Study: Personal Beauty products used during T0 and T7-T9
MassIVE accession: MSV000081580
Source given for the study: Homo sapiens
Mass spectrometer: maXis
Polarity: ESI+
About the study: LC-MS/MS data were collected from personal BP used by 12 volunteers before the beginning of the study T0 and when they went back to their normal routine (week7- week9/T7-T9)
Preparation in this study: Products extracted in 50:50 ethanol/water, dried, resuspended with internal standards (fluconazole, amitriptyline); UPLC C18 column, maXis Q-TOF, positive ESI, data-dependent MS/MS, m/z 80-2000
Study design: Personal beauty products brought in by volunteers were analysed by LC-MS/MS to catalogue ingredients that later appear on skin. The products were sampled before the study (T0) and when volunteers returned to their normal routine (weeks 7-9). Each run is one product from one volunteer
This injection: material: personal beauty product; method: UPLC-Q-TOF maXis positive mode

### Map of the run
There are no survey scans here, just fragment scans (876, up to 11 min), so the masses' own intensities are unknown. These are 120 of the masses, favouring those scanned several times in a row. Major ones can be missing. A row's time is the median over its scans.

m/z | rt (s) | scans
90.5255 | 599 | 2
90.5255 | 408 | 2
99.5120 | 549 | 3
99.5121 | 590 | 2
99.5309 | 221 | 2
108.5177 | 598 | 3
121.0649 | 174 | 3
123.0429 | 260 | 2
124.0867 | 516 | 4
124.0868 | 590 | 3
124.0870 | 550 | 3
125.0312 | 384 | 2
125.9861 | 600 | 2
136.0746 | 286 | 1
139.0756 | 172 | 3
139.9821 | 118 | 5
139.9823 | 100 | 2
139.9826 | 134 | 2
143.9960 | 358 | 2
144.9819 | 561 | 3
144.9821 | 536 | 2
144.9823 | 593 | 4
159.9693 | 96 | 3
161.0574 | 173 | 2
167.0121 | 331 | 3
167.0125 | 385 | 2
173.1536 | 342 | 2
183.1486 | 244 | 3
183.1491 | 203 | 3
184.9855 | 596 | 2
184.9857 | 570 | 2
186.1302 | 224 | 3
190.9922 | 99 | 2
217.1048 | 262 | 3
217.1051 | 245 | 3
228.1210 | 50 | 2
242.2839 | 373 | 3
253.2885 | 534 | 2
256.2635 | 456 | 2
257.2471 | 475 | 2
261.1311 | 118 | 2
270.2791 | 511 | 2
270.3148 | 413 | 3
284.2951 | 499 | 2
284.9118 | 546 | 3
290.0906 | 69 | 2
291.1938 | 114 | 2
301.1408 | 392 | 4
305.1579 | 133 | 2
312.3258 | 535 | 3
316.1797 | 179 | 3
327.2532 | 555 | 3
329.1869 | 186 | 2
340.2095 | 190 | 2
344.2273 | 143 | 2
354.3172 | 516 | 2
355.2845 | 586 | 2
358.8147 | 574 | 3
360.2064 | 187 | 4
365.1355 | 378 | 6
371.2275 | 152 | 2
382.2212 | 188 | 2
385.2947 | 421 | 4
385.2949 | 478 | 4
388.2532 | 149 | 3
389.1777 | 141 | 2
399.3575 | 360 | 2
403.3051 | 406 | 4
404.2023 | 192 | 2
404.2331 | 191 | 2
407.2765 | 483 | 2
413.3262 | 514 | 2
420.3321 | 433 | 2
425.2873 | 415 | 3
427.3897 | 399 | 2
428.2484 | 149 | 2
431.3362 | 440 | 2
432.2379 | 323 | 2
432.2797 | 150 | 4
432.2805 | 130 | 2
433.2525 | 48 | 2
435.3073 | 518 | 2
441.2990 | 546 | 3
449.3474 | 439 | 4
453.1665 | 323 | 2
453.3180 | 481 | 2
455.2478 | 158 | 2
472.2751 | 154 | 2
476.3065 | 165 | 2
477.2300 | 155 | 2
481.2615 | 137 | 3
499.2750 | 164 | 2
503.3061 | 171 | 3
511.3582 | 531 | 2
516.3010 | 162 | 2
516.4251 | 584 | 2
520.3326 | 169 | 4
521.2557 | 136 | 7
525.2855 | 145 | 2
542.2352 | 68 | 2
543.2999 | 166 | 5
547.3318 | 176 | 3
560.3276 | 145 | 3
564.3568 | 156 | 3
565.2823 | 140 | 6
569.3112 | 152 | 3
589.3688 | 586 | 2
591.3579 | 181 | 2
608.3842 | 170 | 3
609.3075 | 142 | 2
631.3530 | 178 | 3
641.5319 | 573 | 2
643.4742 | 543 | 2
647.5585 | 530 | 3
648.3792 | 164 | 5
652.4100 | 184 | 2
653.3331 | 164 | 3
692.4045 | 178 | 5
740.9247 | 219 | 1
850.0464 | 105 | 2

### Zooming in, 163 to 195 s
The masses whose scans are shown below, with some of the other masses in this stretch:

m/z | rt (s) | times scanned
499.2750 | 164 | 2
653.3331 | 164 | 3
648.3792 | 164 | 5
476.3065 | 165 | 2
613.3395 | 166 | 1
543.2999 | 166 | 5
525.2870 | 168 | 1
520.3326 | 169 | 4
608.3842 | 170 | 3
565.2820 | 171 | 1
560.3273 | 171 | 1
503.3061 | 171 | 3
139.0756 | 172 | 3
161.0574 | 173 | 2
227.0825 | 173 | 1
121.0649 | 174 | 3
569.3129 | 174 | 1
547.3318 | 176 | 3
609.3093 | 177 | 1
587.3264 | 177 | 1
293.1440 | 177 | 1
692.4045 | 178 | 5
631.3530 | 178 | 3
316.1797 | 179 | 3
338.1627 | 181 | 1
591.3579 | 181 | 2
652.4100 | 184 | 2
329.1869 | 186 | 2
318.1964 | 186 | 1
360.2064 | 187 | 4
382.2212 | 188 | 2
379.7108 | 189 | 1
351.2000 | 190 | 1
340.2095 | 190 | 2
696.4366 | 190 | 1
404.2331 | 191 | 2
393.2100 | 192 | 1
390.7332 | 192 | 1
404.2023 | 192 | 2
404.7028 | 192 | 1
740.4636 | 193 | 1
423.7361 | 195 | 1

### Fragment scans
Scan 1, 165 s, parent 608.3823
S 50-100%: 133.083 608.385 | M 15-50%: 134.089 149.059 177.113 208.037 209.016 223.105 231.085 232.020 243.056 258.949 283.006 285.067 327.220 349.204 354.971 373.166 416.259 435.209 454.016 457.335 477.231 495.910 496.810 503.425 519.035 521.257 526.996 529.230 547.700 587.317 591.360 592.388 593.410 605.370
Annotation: Tentative composition C26H58NO14+. This scan alone may not settle the call.

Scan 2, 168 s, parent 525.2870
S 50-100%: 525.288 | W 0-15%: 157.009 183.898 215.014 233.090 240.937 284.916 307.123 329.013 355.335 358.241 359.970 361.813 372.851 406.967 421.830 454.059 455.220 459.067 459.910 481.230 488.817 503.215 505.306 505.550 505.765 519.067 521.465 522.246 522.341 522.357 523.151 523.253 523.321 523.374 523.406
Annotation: Tentative composition C22H46NaO12+. This ion alone may not settle the call.

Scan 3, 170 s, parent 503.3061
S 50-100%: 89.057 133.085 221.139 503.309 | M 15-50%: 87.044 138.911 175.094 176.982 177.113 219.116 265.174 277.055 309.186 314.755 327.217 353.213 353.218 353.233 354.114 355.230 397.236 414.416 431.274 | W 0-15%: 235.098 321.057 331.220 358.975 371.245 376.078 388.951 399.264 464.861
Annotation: Likely undecaethylene glycol, OCCOCCOCCOCCOCCOCCOCCOCCOCCOCCOCCO (C22H46O12, [M+H]+). Some main peaks are unassigned, so the spectrum may be mixed.

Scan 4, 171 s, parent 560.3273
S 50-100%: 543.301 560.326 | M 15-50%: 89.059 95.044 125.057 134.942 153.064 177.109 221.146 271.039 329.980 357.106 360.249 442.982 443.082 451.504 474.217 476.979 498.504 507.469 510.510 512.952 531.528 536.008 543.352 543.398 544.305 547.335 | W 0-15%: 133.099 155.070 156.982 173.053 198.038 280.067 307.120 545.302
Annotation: Losses from the precursor: NH3 to 543.301. Low-mass fragments fit 89.059 C4H9O2+. Often a marker: 89.059 (polyethylene glycol unit); isomers are possible.

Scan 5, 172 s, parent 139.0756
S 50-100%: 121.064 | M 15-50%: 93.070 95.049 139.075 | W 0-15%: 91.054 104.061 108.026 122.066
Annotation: C8H11O2+; most likely C8H10O2 as [M+H]+. No structure assigned. (p = 0.94).
Annotated peaks: 139.075 = C8H11O2+ (precursor) | 121.064 = C8H9O+ | 95.049 = C6H7O+ | 93.070 = C7H9+ | 91.054 = C7H7+

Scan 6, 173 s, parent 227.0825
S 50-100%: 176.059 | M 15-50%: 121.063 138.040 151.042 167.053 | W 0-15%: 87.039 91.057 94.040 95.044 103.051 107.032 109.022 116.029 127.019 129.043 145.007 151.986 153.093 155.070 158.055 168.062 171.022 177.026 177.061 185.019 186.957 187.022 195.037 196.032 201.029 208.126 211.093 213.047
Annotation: Ranked ion formulas (unconfirmed): C13H11N2O2+ 0.09.

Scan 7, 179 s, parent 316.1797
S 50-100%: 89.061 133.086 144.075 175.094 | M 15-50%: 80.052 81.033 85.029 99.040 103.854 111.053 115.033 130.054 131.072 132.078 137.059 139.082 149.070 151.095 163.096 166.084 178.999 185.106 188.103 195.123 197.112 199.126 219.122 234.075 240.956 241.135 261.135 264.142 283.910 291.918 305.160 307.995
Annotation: Low-mass fragments fit 89.061 C4H9O2+, 85.029 C4H5O2+. Often a marker: 89.061 (polyethylene glycol unit); isomers are possible.

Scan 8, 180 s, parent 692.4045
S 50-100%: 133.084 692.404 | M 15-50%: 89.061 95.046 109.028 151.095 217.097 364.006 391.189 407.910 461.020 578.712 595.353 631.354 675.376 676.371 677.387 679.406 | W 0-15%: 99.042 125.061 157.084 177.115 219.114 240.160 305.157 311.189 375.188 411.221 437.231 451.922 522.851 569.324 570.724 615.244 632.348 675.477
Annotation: Losses from the precursor: NH3 to 675.376. Low-mass fragments fit 89.061 C4H9O2+. Often a marker: 89.061 (polyethylene glycol unit); isomers are possible.

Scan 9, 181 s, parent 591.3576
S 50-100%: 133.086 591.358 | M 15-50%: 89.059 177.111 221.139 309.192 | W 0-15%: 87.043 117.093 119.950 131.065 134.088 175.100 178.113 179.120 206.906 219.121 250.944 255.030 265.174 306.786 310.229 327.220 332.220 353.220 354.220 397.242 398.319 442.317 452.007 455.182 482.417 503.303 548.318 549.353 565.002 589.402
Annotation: Likely HO-PEG13-OH, OCCOCCOCCOCCOCCOCCOCCOCCOCCOCCOCCOCCOCCO (C26H54O14, [M+H]+). (p = 0.85). Class: Organooxygen compounds.
Chance of each structure for C26H54O14 [M+H]+: HO-PEG13-OH, OCCOCCOCCOCCOCCOCCOCCOCCOCCOCCOCCOCCOCCO (0.85) | something else (0.15)
Annotated peaks: 591.358 = C26H55O14+ (precursor) | 503.303 = C22H47O12+ (*OCCOCCOCCOCCOCCOCCOCCOCCOCCOCCOCCO) | 397.242 = C18H37O9+ (*CCOCCOCCOCCOCCOCCOCCOCCOCCO) | 309.192 = C14H29O7+ (*CCOCCOCCOCCOCCOCCOCCO) | 221.139 = C10H21O5+ (*CCOCCOCCOCCOCCO) | 219.121 = C10H19O5+ | 177.111 = C8H17O4+ (*CCOCCOCCOCCO) | 133.086 = C6H13O3+ (*CCOCCOCCO) | 89.059 = C4H9O2+ (*CCOCCO) | 87.043 = C4H7O2+

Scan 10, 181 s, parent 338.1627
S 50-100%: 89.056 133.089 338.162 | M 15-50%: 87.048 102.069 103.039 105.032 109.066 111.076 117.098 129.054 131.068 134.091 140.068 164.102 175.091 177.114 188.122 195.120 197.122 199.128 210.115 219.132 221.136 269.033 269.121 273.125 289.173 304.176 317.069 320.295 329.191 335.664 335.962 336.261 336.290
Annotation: Losses from the precursor: H2S to 304.176. Low-mass fragments fit 109.066 C7H9O+, 103.039 C4H7O3+.

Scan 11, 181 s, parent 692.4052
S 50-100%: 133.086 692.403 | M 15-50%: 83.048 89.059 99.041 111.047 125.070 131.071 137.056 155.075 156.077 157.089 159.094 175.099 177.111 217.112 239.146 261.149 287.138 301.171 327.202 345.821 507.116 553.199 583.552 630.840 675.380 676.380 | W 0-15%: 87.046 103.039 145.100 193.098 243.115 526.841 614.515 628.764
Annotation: Losses from the precursor: NH3 to 675.380. Low-mass fragments fit 103.039 C4H7O3+, 89.059 C4H9O2+. Often a marker: 89.059 (polyethylene glycol unit); isomers are possible.

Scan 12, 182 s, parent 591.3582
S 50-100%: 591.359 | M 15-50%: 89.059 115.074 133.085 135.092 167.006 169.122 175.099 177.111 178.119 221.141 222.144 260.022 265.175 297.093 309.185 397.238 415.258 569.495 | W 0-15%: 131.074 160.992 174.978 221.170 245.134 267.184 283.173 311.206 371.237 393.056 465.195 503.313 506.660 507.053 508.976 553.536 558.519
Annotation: Tentative composition C26H55O14+. This scan alone may not settle the call.

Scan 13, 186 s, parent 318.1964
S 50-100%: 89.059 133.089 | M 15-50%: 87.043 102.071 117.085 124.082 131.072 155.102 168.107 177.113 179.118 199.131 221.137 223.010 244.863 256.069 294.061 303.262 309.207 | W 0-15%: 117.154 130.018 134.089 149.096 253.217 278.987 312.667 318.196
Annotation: Low-mass fragments fit 89.059 C4H9O2+, 87.043 C4H7O2+. Often a marker: 89.059 (polyethylene glycol unit); isomers are possible.

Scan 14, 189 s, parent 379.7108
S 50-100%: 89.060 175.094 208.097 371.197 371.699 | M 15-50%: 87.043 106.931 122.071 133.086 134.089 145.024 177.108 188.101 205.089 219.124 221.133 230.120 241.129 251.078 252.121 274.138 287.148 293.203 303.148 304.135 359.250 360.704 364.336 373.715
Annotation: Low-mass fragments fit 89.060 C4H9O2+, 87.043 C4H7O2+. Often a marker: 89.060 (polyethylene glycol unit); isomers are possible.

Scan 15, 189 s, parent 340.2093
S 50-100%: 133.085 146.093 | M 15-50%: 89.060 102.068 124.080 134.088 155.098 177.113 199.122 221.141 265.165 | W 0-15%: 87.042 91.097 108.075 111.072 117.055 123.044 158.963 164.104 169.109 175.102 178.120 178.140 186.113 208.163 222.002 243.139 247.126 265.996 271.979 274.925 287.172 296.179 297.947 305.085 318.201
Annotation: Low-mass fragments fit 117.055 C5H9O3+, 89.060 C4H9O2+. Often a marker: 89.060 (polyethylene glycol unit); isomers are possible.

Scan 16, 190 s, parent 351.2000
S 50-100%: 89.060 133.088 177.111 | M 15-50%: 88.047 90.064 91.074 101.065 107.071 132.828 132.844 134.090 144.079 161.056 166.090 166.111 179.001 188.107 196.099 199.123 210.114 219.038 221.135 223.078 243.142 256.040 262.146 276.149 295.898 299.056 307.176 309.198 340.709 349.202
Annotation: Low-mass fragments fit 91.074 C4H11O2+, 89.060 C4H9O2+. Often a marker: 89.060 (polyethylene glycol unit); isomers are possible.

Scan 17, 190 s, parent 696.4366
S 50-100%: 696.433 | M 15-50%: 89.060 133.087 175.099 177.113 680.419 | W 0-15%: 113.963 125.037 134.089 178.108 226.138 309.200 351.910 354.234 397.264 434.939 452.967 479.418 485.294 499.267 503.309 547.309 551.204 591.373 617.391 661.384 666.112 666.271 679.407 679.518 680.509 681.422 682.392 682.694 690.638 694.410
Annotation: Tentative composition C30H66NO16+.

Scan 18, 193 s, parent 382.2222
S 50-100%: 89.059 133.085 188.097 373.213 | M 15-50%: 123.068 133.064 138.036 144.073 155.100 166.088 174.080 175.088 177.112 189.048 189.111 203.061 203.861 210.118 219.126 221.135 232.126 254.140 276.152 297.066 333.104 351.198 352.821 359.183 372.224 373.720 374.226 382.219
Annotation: Tentative composition C20H32NO6+. Some main peaks are unassigned, so the spectrum may be mixed.

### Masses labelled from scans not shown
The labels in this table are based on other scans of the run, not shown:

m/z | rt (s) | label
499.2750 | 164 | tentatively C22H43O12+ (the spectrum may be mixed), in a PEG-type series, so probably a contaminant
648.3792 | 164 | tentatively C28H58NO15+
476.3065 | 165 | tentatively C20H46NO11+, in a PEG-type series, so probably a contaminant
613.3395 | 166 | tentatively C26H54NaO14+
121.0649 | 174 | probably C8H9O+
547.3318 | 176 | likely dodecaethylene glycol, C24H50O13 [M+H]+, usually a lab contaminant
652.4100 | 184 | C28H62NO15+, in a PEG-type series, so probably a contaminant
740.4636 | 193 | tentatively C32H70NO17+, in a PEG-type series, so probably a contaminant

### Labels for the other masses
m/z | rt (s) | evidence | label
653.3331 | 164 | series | probably an ethoxylated polymer, in a series 44.026 Da apart in neutral mass
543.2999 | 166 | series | probably an ethoxylated polymer, in a series 44.026 Da apart in neutral mass
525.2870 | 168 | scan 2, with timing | probably [M+Na]+ of the molecule that gives 503.3061 (likely undecaethylene glycol), usually a lab contaminant
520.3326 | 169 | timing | probably [M+NH4]+ of the molecule that gives 503.3061 (likely undecaethylene glycol), usually a lab contaminant
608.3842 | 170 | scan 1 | tentatively C26H58NO14+, in a PEG-type series, so probably a contaminant
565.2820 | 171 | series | probably an ethoxylated polymer, in a series 44.026 Da apart in neutral mass
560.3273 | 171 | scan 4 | not assigned
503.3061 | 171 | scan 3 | likely undecaethylene glycol, C22H46O12 [M+H]+ (the spectrum may be mixed), usually a lab contaminant
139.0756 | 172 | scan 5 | probably C8H10O2 [M+H]+
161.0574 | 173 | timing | probably [M+Na]+ of the molecule that gives 139.0756 (C8H10O2)
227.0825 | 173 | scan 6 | not assigned
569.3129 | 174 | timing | probably [M+Na]+ of the molecule that gives 547.3318 (likely dodecaethylene glycol), usually a lab contaminant
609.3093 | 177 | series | probably an ethoxylated polymer, in a series 44.026 Da apart in neutral mass
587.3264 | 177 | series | probably an ethoxylated polymer, in a series 44.026 Da apart in neutral mass
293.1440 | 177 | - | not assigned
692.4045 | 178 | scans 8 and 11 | not assigned
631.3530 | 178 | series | probably an ethoxylated polymer, in a series 44.026 Da apart in neutral mass
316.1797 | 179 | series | probably an ethoxylated polymer, in a series 44.026 Da apart in neutral mass
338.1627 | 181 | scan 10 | not assigned
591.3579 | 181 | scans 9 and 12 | likely HO-PEG13-OH, C26H54O14 [M+H]+, usually a lab contaminant
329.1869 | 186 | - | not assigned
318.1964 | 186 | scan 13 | not assigned
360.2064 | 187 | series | probably an ethoxylated polymer, in a series 44.026 Da apart in neutral mass
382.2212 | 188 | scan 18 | tentatively C20H32NO6+ (the spectrum may be mixed), in a PEG-type series, so probably a contaminant
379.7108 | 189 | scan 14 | not assigned
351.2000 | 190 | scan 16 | not assigned
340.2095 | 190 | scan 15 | not assigned
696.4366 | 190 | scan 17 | tentatively C30H66NO16+, in a PEG-type series, so probably a contaminant
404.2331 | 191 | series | probably an ethoxylated polymer, in a series 44.026 Da apart in neutral mass
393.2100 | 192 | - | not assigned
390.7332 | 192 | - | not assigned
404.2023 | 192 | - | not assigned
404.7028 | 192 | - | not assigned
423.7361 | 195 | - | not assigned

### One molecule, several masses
- At 171 s, 3 masses probably come from one molecule, likely undecaethylene glycol (C22H46O12), usually a lab contaminant: 503.3061 [M+H]+, 525.2870 [M+Na]+ and 520.3326 [M+NH4]+.
- At 172 s, 2 masses probably come from one molecule, C8H10O2: 139.0756 [M+H]+ and 161.0574 [M+Na]+.
- At 176 s, 2 masses probably come from one molecule, likely dodecaethylene glycol (C24H50O13), usually a lab contaminant: 547.3318 [M+H]+ and 569.3129 [M+Na]+.